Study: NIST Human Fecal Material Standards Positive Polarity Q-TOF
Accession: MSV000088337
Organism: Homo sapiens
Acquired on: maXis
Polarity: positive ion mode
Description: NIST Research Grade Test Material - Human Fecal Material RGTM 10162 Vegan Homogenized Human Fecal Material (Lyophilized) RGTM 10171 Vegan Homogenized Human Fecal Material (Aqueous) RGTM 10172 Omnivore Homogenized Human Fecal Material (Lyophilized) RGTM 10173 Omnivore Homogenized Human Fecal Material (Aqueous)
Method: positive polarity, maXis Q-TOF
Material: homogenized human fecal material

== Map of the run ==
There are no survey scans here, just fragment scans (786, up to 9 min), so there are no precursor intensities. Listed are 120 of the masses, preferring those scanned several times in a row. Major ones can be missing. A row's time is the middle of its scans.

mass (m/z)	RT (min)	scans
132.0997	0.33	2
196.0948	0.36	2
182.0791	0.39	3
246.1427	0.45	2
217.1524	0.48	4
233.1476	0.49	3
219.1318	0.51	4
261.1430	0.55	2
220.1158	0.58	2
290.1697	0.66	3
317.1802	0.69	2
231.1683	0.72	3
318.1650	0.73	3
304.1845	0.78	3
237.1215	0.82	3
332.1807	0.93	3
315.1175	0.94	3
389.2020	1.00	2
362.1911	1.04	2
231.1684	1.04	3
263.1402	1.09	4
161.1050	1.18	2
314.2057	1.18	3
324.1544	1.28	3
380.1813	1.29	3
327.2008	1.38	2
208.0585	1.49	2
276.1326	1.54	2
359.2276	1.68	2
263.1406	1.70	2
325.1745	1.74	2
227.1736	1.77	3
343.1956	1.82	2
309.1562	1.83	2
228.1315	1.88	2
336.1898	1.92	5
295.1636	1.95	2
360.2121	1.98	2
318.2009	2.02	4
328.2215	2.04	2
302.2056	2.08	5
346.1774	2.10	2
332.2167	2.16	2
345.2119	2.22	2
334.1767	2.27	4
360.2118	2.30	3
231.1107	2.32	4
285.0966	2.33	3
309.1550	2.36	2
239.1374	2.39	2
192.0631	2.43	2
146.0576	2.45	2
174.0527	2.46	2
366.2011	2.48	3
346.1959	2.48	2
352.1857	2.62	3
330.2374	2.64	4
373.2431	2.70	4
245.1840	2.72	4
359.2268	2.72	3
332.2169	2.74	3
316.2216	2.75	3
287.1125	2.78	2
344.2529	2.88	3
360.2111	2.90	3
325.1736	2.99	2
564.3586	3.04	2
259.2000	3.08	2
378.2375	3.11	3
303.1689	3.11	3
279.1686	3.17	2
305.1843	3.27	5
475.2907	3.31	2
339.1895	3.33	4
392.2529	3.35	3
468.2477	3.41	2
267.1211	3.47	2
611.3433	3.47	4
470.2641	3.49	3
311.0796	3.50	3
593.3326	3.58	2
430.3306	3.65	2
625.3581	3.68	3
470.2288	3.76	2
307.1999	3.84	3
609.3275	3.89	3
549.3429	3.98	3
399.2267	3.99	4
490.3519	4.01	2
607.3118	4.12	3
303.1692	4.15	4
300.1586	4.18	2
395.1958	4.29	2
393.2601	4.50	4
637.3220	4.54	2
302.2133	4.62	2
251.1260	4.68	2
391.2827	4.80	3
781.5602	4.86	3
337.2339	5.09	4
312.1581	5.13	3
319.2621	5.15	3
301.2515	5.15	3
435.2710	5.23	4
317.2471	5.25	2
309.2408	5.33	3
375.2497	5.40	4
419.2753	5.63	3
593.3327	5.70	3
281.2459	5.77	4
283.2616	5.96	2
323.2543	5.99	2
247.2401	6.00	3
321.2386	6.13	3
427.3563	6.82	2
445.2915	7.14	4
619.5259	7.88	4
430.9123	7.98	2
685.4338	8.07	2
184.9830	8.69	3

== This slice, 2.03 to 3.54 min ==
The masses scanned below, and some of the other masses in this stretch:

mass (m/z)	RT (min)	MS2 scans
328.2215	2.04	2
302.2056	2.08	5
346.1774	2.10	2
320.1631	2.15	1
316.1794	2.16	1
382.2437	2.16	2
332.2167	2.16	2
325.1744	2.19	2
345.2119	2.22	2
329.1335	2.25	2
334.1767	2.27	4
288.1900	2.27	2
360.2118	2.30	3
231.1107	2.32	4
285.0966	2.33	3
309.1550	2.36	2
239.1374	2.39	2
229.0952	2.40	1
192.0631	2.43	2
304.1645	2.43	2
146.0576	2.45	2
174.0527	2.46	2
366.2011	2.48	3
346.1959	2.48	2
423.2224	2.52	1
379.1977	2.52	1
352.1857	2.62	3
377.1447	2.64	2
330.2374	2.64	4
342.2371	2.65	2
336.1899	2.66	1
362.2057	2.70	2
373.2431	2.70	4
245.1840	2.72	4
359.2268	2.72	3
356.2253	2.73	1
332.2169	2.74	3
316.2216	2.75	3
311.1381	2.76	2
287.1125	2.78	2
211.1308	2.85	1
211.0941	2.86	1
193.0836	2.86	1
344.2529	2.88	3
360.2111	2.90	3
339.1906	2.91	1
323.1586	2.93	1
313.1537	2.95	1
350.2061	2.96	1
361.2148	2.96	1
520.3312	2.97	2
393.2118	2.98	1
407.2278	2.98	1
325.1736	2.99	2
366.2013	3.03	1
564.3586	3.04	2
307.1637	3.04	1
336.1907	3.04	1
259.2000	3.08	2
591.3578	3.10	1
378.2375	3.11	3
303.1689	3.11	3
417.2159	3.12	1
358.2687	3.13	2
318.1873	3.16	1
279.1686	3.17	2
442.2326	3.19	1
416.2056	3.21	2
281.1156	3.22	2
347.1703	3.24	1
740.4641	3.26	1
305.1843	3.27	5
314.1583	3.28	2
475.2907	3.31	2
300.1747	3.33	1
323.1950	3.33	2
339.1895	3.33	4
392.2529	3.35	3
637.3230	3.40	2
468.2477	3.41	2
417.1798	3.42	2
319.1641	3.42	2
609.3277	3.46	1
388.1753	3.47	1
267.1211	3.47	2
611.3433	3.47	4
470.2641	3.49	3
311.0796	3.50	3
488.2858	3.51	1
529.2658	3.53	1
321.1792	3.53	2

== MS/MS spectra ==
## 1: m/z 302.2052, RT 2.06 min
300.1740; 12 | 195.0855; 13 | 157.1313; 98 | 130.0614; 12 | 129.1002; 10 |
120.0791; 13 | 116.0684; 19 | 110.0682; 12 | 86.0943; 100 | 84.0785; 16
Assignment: Tentative composition C14H28N3O4+. A better scan would help confirm this.

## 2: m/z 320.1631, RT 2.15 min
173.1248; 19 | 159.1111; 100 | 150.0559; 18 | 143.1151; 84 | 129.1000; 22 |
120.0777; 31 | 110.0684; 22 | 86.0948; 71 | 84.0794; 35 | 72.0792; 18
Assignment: Likely formula C13H25N3O4S ([M+H]+, ion C13H26N3O4S+).
Annotated peaks: 72.0792 C4H10N+ | 84.0794 C5H10N+ | 86.0948 C5H12N+ | 129.1000 C6H13N2O+ (C7H13NO3S lost) | 143.1151 C7H15N2O+ (C6H11NO3S lost) | 150.0559 C5H12NO2S+ (C8H14N2O2 lost) | 159.1111 C7H15N2O2+ (C6H11NO2S lost)

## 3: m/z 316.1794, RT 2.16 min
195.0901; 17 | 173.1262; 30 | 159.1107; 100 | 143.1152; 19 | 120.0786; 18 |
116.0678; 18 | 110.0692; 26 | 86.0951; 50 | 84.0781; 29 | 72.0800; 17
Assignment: Small ions: 86.0951 C5H12N+, 72.0800 C4H10N+. Possible markers: 86.0951 (leucine or isoleucine immonium).

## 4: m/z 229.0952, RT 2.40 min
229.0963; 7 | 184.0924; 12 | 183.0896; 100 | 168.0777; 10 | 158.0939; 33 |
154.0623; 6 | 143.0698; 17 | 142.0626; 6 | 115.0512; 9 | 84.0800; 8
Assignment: [M+H]+ of C13H12N2O2; best candidate, uncertain: CC1=NC(C(=O)O)Cc2c1[nH]c1ccccc21. A better scan would help confirm this.
Candidates for C13H12N2O2 [M+H]+, with the chance of each: CC1=NC(C(=O)O)Cc2c1[nH]c1ccccc21 0.51 | none of these 0.49
Annotated peaks: 142.0626 C10H8N+ (C3H5NO2 lost) | 154.0623 C11H8N+ (C2H5NO2 lost) | 158.0939 C11H12N+ (C2HNO2 lost) | 168.0777 C12H10N+ (CH3NO2 lost) | 183.0896 C12H11N2+ (CH2O2 lost) | 229.0963 C13H13N2O2+ precursor

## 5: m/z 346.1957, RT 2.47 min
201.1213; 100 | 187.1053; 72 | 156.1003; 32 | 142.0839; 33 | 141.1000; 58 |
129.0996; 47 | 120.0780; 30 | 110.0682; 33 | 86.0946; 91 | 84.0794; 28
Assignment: [M+H]+ of C15H27N3O6; a weak lead is Leu-Asp-Val, CC(C)CC(N)C(=O)NC(CC(=O)O)C(=O)NC(C(=O)O)C(C)C or something close to it.
Annotated peaks: 84.0794 C5H10N+ | 86.0946 C5H12N+ | 141.1000 C7H13N2O+ | 142.0839 C7H12NO2+ | 156.1003 C8H14NO2+ (C7H14N2O4 lost) | 187.1053 C8H15N2O3+ (C7H13NO3 lost) | 201.1213 C9H17N2O3+ (C6H11NO3 lost)

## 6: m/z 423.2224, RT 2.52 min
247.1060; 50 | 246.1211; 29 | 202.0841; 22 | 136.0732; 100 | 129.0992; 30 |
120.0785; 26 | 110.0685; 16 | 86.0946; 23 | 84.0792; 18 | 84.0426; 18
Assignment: [M+H]+ of C20H30N4O6; a weak lead is Gln-Tyr-Leu, CC(C)CC(NC(=O)C(Cc1ccc(O)cc1)NC(=O)C(N)CCC(N)=O)C(=O)O or something close to it. Likely class: Polypeptides.
Annotated peaks: 84.0426 C4H6NO+ | 84.0792 C5H10N+ | 86.0946 C5H12N+ | 136.0732 C8H10NO+ | 202.0841 C12H12NO2+ | 246.1211 C13H16N3O2+ (C7H15NO4 lost) | 247.1060 C13H15N2O3+ (C7H16N2O3 lost)

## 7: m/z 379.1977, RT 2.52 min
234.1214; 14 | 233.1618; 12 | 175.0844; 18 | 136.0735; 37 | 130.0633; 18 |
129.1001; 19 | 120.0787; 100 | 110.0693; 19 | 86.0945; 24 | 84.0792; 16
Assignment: Small ions: 130.0633 C9H8N+, 110.0693 C5H8N3+, 86.0945 C5H12N+, 84.0792 C5H10N+. Possible markers: 130.0633 (indole methylene), 110.0693 (histidine immonium), 86.0945 (leucine or isoleucine immonium).

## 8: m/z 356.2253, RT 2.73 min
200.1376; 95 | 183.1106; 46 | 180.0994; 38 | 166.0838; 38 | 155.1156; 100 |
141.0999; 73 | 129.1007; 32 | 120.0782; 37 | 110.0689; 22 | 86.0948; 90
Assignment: Small ions: 86.0948 C5H12N+. Possible markers: 86.0948 (leucine or isoleucine immonium).

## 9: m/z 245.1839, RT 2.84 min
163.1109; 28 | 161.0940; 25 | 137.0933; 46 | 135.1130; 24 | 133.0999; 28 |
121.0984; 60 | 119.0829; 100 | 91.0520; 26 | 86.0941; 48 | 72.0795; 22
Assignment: Tentative composition C12H25N2O3+. A better scan would help confirm this.

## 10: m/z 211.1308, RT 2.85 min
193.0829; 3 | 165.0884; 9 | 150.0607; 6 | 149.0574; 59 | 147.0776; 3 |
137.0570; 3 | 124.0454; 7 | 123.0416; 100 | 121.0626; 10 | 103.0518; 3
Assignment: Likely formula C12H18O3 ([M+H]+, ion C12H19O3+).
Annotated peaks: 121.0626 C8H9O+ (C4H10O2 lost) | 123.0416 C7H7O2+ (C5H12O lost) | 149.0574 C9H9O2+ | 165.0884 C10H13O2+ (C2H6O lost)

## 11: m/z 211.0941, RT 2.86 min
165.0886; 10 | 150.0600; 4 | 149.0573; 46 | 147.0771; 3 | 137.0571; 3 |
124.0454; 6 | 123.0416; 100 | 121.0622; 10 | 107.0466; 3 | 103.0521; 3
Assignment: [M+H]+ of C11H14O4; best candidate, uncertain: O=C(O)CCCCc1cc(O)cc(O)c1.
Candidates for C11H14O4 [M+H]+, with the chance of each: O=C(O)CCCCc1cc(O)cc(O)c1 0.59 | 5-34DiHydroxyPhenylValeric acid, O=C(O)CCCCc1ccc(O)c(O)c1 0.06 | none of these 0.35
Annotated peaks: 123.0416 C7H7O2+ (C4H8O2 lost) | 149.0573 C9H9O2+ (C2H6O2 lost) | 165.0886 C10H13O2+ (CH2O2 lost)

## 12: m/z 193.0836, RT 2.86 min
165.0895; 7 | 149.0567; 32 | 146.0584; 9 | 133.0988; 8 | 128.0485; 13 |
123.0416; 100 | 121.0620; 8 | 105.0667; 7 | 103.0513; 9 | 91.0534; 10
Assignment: Elutes with scan 11, and the two masses fit one molecule, C11H14O4, as [M+H]+ there and [M+H-H2O]+ here. That would make the ion C11H13O3+.
Candidates for C11H14O4 [M+H-H2O]+, with the chance of each: O=C(O)CCCCc1cc(O)cc(O)c1 0.35 | none of these 0.65
Annotated peaks: 91.0534 C7H7+ (C4H6O3 lost) | 123.0416 C7H7O2+ (C4H6O lost) | 165.0895 C10H13O2+ (CO lost)

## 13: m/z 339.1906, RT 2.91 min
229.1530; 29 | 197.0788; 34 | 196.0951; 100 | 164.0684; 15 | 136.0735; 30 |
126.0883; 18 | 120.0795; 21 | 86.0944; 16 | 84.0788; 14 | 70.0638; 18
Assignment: Tentative formulas, best first: C17H27N2O5+, score 0.34. Small ions: 86.0944 C5H12N+, 84.0788 C5H10N+, 70.0638 C4H8N+. Possible markers: 86.0944 (leucine or isoleucine immonium), 70.0638 (proline immonium).

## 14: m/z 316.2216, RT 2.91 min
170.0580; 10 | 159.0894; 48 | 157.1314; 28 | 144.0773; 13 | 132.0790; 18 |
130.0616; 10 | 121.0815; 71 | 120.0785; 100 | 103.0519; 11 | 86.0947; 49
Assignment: Tentative composition C15H30N3O4+. A better scan would help confirm this.
Annotated peaks: 86.0947 C5H12N+ | 103.0519 C8H7+ | 132.0790 C9H10N+ | 157.1314 C8H17N2O+ (C7H13NO3 lost) | 159.0894 C10H11N2+ | 170.0580 C11H8NO+

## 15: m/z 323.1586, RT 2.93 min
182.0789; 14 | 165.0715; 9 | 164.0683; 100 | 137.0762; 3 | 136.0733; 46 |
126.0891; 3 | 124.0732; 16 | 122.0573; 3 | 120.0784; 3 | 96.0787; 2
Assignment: Tentative composition C16H23N2O5+.
Annotated peaks: 124.0732 C7H10NO+ (C9H13NO4 lost) | 136.0733 C8H10NO+ (C8H13NO4 lost) | 164.0683 C9H10NO2+ (C7H13NO3 lost) | 182.0789 C9H12NO3+ (C7H11NO2 lost)

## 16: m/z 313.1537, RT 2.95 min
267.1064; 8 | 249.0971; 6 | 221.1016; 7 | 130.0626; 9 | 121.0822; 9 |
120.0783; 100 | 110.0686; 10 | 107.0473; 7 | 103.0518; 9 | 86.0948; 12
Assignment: Likely Phe-Phe, NC(Cc1ccccc1)C(=O)NC(Cc1ccccc1)C(=O)O or a close isomer (C18H20N2O3, [M+H]+).
Annotated peaks: 86.0948 C5H12N+ | 107.0473 C7H7O+ | 130.0626 C9H8N+ (C9H13NO3 lost)

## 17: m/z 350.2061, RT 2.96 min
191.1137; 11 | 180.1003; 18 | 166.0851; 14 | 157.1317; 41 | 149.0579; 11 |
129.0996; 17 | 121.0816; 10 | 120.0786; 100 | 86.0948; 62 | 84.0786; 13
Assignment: Likely formula C18H27N3O4 ([M+H]+, ion C18H28N3O4+). A better scan would help confirm this.
Candidates for C18H27N3O4 [M+H]+, with the chance of each: Ala-Leu-Phe, CC(C)CC(NC(=O)C(C)N)C(=O)NC(Cc1ccccc1)C(=O)O 0.08 | Leu-Ala-Phe, CC(C)CC(N)C(=O)NC(C)C(=O)NC(Cc1ccccc1)C(=O)O 0.07 | Ala-Phe-Leu, CC(C)CC(NC(=O)C(Cc1ccccc1)NC(=O)C(C)N)C(=O)O 0.04 | Ala-Ile-Phe, CCC(C)C(NC(=O)C(C)N)C(=O)NC(Cc1ccccc1)C(=O)O 0.03 | none of these 0.78
Annotated peaks: 86.0948 C5H12N+ | 149.0579 C9H9O2+ | 157.1317 C8H17N2O+ (C10H11NO3 lost) | 166.0851 C9H12NO2+ (C9H16N2O2 lost) | 180.1003 C10H14NO2+ (C8H14N2O2 lost)

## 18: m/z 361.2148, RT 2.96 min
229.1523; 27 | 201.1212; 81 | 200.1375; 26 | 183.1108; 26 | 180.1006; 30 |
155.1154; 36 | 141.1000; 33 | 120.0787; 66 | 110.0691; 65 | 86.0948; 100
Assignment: Likely formula C16H29N3O6 ([M+H]+, ion C16H30N3O6+). What was isolated is the M+1 isotope of that ion.

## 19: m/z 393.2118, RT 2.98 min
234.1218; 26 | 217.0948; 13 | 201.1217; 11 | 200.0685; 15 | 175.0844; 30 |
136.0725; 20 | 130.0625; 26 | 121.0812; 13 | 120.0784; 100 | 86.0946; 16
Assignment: Likely formula C19H28N4O5 ([M+H]+, ion C19H29N4O5+). Likely class: Polypeptides.
Annotated peaks: 86.0946 C5H12N+ | 175.0844 C10H11N2O+ | 200.0685 C12H10NO2+ (C7H19N3O3 lost) | 201.1217 C9H17N2O3+ (C10H12N2O2 lost) | 217.0948 C12H13N2O2+ (C7H16N2O3 lost) | 234.1218 C12H16N3O2+ (C7H13NO3 lost)

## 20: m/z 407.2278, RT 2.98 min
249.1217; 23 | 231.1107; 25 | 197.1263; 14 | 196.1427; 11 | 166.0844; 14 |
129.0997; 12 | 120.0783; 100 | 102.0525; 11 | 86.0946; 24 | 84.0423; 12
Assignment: [M+H]+ of C20H30N4O5; a weak lead is Gln-Leu-Phe, CC(C)CC(NC(=O)C(N)CCC(N)=O)C(=O)NC(Cc1ccccc1)C(=O)O or something close to it.
Annotated peaks: 86.0946 C5H12N+ | 129.0997 C6H13N2O+ | 166.0844 C9H12NO2+ | 196.1427 C10H18N3O+ | 197.1263 C10H17N2O2+ | 231.1107 C13H15N2O2+ (C7H16N2O3 lost) | 249.1217 C13H17N2O3+ (C7H14N2O2 lost)

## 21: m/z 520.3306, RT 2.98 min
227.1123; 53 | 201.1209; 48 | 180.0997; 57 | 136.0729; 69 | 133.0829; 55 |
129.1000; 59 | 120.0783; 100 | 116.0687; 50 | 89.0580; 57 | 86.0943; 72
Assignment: Composition C22H50NO12+; not identified further. A better scan would help confirm this.

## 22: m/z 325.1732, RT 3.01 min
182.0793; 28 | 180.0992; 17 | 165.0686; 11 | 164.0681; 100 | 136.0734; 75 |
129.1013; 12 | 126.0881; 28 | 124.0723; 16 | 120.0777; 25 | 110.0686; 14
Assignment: Tentative composition C16H25N2O5+. The call may need more than this one scan.
Annotated peaks: 129.1013 C6H13N2O+ (C10H12O4 lost) | 136.0734 C8H10NO+ (C8H15NO4 lost) | 164.0681 C9H10NO2+ (C7H15NO3 lost) | 180.0992 C10H14NO2+ (C6H11NO3 lost) | 182.0793 C9H12NO3+ (C7H13NO2 lost)

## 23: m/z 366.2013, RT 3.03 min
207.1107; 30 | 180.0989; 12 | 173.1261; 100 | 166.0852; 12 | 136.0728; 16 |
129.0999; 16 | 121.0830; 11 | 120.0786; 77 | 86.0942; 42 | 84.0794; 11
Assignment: [M+H]+ of C18H27N3O5; a weak lead is Ser-Leu-Phe, CC(C)CC(NC(=O)C(N)CO)C(=O)NC(Cc1ccccc1)C(=O)O or something close to it. Likely class: Polypeptides.
Candidates for C18H27N3O5 [M+H]+, with the chance of each: Ser-Leu-Phe, CC(C)CC(NC(=O)C(N)CO)C(=O)NC(Cc1ccccc1)C(=O)O 0.25 | Ser-Ile-Phe, CCC(C)C(NC(=O)C(N)CO)C(=O)NC(Cc1ccccc1)C(=O)O 0.07 | none of these 0.68
Annotated peaks: 84.0794 C5H10N+ | 129.0999 C6H13N2O+ | 166.0852 C9H12NO2+ | 173.1261 C8H17N2O2+ (C10H11NO3 lost) | 180.0989 C10H14NO2+ (C8H14N2O3 lost) | 207.1107 C11H15N2O2+ (C7H13NO3 lost)

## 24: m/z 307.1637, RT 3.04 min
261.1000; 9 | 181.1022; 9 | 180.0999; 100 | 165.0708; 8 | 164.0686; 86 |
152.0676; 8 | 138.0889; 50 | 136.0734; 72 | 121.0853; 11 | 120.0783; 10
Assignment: Tentative formulas, best first: C16H23N2O4+, score 0.61. The first would be C16H22N2O4 as [M+H]+. If C16H23N2O4+: assigned product ions: 180.0999 C10H14NO2+, 164.0686 C9H10NO2+, 138.0889 C8H12NO+, 136.0734 C8H10NO+, 121.0853 C5H13O3+.

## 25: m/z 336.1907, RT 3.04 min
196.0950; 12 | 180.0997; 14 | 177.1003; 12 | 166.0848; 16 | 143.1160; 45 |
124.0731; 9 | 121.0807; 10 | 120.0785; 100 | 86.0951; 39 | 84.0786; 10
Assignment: [M+H]+ of C17H25N3O4; a weak lead is Gly-Leu-Phe, CC(C)CC(NC(=O)CN)C(=O)NC(Cc1ccccc1)C(=O)O or something close to it.
Candidates for C17H25N3O4 [M+H]+, with the chance of each: Gly-Leu-Phe, CC(C)CC(NC(=O)CN)C(=O)NC(Cc1ccccc1)C(=O)O 0.30 | Gly-Phe-Leu, CC(C)CC(NC(=O)C(Cc1ccccc1)NC(=O)CN)C(=O)O 0.07 | Leu-Gly-Phe, CC(C)CC(N)C(=O)NCC(=O)NC(Cc1ccccc1)C(=O)O 0.06 | Gly-Phe-Ile, CCC(C)C(NC(=O)C(Cc1ccccc1)NC(=O)CN)C(=O)O 0.05 | Gly-Ile-Phe, CCC(C)C(NC(=O)CN)C(=O)NC(Cc1ccccc1)C(=O)O 0.03 | none of these 0.49
Annotated peaks: 86.0951 C5H12N+ | 143.1160 C7H15N2O+ (C10H11NO3 lost) | 166.0848 C9H12NO2+ (C8H14N2O2 lost) | 177.1003 C10H13N2O+ (C7H13NO3 lost) | 180.0997 C10H14NO2+ (C7H12N2O2 lost) | 196.0950 C10H14NO3+ (C7H12N2O lost)

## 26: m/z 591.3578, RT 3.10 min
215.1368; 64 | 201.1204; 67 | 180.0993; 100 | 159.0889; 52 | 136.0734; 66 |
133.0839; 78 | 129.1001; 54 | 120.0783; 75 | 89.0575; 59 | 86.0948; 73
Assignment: Small ions: 86.0948 C5H12N+. Possible markers: 86.0948 (leucine or isoleucine immonium).

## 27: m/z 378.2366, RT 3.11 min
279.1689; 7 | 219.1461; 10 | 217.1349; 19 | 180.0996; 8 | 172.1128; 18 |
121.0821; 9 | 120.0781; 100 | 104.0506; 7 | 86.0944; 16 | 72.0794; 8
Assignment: Composition C20H32N3O4+; not identified further.

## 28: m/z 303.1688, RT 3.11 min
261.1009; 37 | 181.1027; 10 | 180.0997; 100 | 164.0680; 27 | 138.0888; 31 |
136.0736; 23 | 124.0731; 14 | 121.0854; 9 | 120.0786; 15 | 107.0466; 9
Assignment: Tentative composition C17H23N2O3+. A better scan would help confirm this.
Annotated peaks: 121.0854 C5H13O3+ (C12H10N2 lost) | 124.0731 C7H10NO+ (C10H13NO2 lost) | 136.0736 C8H10NO+ (C9H13NO2 lost) | 138.0888 C8H12NO+ (C9H11NO2 lost) | 164.0680 C9H10NO2+ (C8H13NO lost) | 180.0997 C10H14NO2+ (C7H9NO lost)

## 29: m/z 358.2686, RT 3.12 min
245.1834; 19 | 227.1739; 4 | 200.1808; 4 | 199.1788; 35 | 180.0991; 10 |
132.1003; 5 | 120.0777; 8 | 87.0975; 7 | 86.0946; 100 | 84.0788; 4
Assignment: Likely formula C18H35N3O4 ([M+H]+, ion C18H36N3O4+).
Candidates for C18H35N3O4 [M+H]+, with the chance of each: Leu-leu-leu, CC(C)CC(N)C(=O)NC(CC(C)C)C(=O)NC(CC(C)C)C(=O)O 0.15 | Ile-Ile-Ile, CCC(C)C(N)C(=O)NC(C(=O)NC(C(=O)O)C(C)CC)C(C)CC 0.04 | none of these 0.81
Annotated peaks: 84.0788 C5H10N+ | 86.0946 C5H12N+ | 132.1003 C6H14NO2+ | 180.0991 C10H14NO2+ | 199.1788 C11H23N2O+ (C7H13NO3 lost) | 227.1739 C12H23N2O2+ (C6H13NO2 lost) | 245.1834 C12H25N2O3+ (C6H11NO lost)

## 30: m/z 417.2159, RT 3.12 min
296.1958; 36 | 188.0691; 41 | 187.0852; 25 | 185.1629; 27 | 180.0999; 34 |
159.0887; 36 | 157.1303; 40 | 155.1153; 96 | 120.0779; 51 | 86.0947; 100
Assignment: Small ions: 86.0947 C5H12N+. Possible markers: 86.0947 (leucine or isoleucine immonium).

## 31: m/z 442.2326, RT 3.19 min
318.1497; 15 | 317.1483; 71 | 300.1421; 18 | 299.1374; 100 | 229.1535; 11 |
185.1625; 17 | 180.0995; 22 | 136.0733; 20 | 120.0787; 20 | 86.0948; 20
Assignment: Tentative composition C24H32N3O5+.
Annotated peaks: 86.0948 C5H12N+ | 136.0733 C8H10NO+ | 180.0995 C10H14NO2+ | 185.1625 C10H21N2O+ | 229.1535 C11H21N2O3+ | 299.1374 C17H19N2O3+ (C7H13NO2 lost) | 317.1483 C22H21O2+

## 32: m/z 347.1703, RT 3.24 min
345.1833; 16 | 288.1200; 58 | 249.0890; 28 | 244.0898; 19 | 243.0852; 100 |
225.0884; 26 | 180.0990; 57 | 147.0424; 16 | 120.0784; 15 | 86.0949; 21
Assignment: Tentative formulas, best first: C17H23N4O4+, score 0.10. Small ions: 86.0949 C5H12N+. Possible markers: 86.0949 (leucine or isoleucine immonium).

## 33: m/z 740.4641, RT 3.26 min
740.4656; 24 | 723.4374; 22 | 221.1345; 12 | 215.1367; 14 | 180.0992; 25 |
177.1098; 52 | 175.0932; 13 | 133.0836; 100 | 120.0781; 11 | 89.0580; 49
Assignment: Tentative composition C32H70NO17+.
Annotated peaks: 89.0580 C4H9O2+ | 133.0836 C6H13O3+ | 175.0932 C8H15O4+ | 177.1098 C8H17O4+ | 180.0992 C10H14NO2+ | 221.1345 C10H21O5+

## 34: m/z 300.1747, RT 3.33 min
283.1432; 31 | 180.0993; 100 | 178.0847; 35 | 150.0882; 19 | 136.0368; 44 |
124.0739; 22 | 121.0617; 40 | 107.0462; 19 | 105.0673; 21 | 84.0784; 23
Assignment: Not annotated.

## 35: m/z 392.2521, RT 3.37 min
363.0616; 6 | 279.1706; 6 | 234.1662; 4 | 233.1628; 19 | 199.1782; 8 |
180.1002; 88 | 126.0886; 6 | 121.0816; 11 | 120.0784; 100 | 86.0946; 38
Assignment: Tentative formulas, best first: C21H34N3O4+, score 0.42. Small ions: 86.0946 C5H12N+. Possible markers: 86.0946 (leucine or isoleucine immonium).

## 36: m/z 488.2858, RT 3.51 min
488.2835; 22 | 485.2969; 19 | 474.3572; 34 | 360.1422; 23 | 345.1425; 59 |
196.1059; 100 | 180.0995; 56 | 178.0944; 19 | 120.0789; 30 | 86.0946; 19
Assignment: Small ions: 86.0946 C5H12N+. Possible markers: 86.0946 (leucine or isoleucine immonium).

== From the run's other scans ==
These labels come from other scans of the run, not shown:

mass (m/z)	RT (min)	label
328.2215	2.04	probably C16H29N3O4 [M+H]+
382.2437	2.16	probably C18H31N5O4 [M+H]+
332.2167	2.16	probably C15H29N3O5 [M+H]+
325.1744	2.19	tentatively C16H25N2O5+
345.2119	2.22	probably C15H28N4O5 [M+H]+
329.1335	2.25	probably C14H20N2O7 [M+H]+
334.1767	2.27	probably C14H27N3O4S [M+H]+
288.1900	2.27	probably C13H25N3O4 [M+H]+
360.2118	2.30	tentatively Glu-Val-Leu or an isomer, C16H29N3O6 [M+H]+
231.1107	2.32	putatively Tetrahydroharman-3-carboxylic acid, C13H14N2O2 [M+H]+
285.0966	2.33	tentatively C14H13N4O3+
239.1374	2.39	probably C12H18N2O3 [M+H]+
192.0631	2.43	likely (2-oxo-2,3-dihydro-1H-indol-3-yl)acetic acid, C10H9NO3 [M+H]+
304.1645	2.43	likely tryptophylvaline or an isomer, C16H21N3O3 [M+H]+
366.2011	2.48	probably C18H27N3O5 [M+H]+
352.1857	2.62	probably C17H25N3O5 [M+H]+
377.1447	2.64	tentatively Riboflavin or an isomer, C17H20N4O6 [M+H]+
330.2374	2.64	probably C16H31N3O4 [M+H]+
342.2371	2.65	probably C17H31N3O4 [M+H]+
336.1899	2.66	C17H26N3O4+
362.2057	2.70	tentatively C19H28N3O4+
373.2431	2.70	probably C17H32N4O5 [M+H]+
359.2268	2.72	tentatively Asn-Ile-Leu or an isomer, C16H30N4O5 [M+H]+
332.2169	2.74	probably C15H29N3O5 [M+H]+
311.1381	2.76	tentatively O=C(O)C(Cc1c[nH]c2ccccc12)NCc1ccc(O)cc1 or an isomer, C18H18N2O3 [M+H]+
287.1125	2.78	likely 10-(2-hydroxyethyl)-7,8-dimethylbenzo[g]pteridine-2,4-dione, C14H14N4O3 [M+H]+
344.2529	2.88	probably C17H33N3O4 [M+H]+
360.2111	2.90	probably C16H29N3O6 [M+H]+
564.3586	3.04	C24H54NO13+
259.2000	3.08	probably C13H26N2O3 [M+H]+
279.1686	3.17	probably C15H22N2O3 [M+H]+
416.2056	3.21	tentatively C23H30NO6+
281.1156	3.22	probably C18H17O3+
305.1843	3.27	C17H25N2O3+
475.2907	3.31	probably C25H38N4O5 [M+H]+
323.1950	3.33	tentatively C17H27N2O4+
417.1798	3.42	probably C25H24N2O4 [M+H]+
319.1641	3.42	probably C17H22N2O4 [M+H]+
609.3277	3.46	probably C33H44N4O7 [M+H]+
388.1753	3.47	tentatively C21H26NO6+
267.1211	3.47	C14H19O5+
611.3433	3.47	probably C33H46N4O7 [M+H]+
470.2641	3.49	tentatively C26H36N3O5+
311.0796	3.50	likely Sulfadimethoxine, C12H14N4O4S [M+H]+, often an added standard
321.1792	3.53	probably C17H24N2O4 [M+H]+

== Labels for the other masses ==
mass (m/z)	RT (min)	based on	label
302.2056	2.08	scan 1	tentatively C14H28N3O4+
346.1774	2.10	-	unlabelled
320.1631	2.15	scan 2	probably C13H25N3O4S [M+H]+
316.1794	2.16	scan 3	unlabelled
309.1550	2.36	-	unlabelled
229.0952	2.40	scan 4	tentatively CC1=NC(C(=O)O)Cc2c1[nH]c1ccccc21, C13H12N2O2 [M+H]+
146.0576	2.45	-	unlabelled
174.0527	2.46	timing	probably [M+H-H2O]+ of the molecule that gives 192.0631 (likely (2-oxo-2,3-dihydro-1H-indol-3-yl)acetic acid)
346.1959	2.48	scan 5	tentatively Leu-Asp-Val or an isomer, C15H27N3O6 [M+H]+
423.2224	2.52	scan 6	tentatively Gln-Tyr-Leu or an isomer, C20H30N4O6 [M+H]+
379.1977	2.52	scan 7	unlabelled
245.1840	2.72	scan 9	tentatively C12H25N2O3+
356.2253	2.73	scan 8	unlabelled
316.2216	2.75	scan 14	tentatively C15H30N3O4+
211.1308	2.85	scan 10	probably C12H18O3 [M+H]+
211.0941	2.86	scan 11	tentatively O=C(O)CCCCc1cc(O)cc(O)c1, C11H14O4 [M+H]+
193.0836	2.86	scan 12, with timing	probably [M+H-H2O]+ of the molecule that gives 211.0941 (tentatively O=C(O)CCCCc1cc(O)cc(O)c1)
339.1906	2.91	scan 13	unlabelled
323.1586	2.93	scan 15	tentatively C16H23N2O5+
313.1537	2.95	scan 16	likely Phe-Phe or an isomer, C18H20N2O3 [M+H]+
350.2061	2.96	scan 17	probably C18H27N3O4 [M+H]+
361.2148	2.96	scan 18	perhaps an isotope peak of C16H30N3O6+
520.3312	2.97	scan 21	probably C22H50NO12+
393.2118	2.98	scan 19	probably C19H28N4O5 [M+H]+
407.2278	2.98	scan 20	tentatively Gln-Leu-Phe or an isomer, C20H30N4O5 [M+H]+
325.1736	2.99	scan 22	tentatively C16H25N2O5+
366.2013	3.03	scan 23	tentatively Ser-Leu-Phe or an isomer, C18H27N3O5 [M+H]+
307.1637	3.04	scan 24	unlabelled
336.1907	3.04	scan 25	tentatively Gly-Leu-Phe or an isomer, C17H25N3O4 [M+H]+
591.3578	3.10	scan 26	unlabelled
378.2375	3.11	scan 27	probably C20H32N3O4+
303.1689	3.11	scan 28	tentatively C17H23N2O3+
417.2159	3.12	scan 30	unlabelled
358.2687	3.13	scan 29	probably C18H35N3O4 [M+H]+
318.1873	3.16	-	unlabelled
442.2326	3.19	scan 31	tentatively C24H32N3O5+
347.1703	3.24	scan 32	unlabelled
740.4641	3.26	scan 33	tentatively C32H70NO17+
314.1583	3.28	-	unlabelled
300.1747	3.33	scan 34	unlabelled
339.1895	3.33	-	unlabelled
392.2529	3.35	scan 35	unlabelled
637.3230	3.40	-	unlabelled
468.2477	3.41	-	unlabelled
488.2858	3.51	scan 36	unlabelled
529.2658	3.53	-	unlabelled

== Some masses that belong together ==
- At 2.43 min, 2 masses probably come from one molecule, likely (2-oxo-2,3-dihydro-1H-indol-3-yl)acetic acid (C10H9NO3): 192.0631 [M+H]+ and 174.0527 [M+H-H2O]+.
- At 2.86 min, 2 masses probably come from one molecule, tentatively O=C(O)CCCCc1cc(O)cc(O)c1 (C11H14O4): 211.0941 [M+H]+ and 193.0836 [M+H-H2O]+.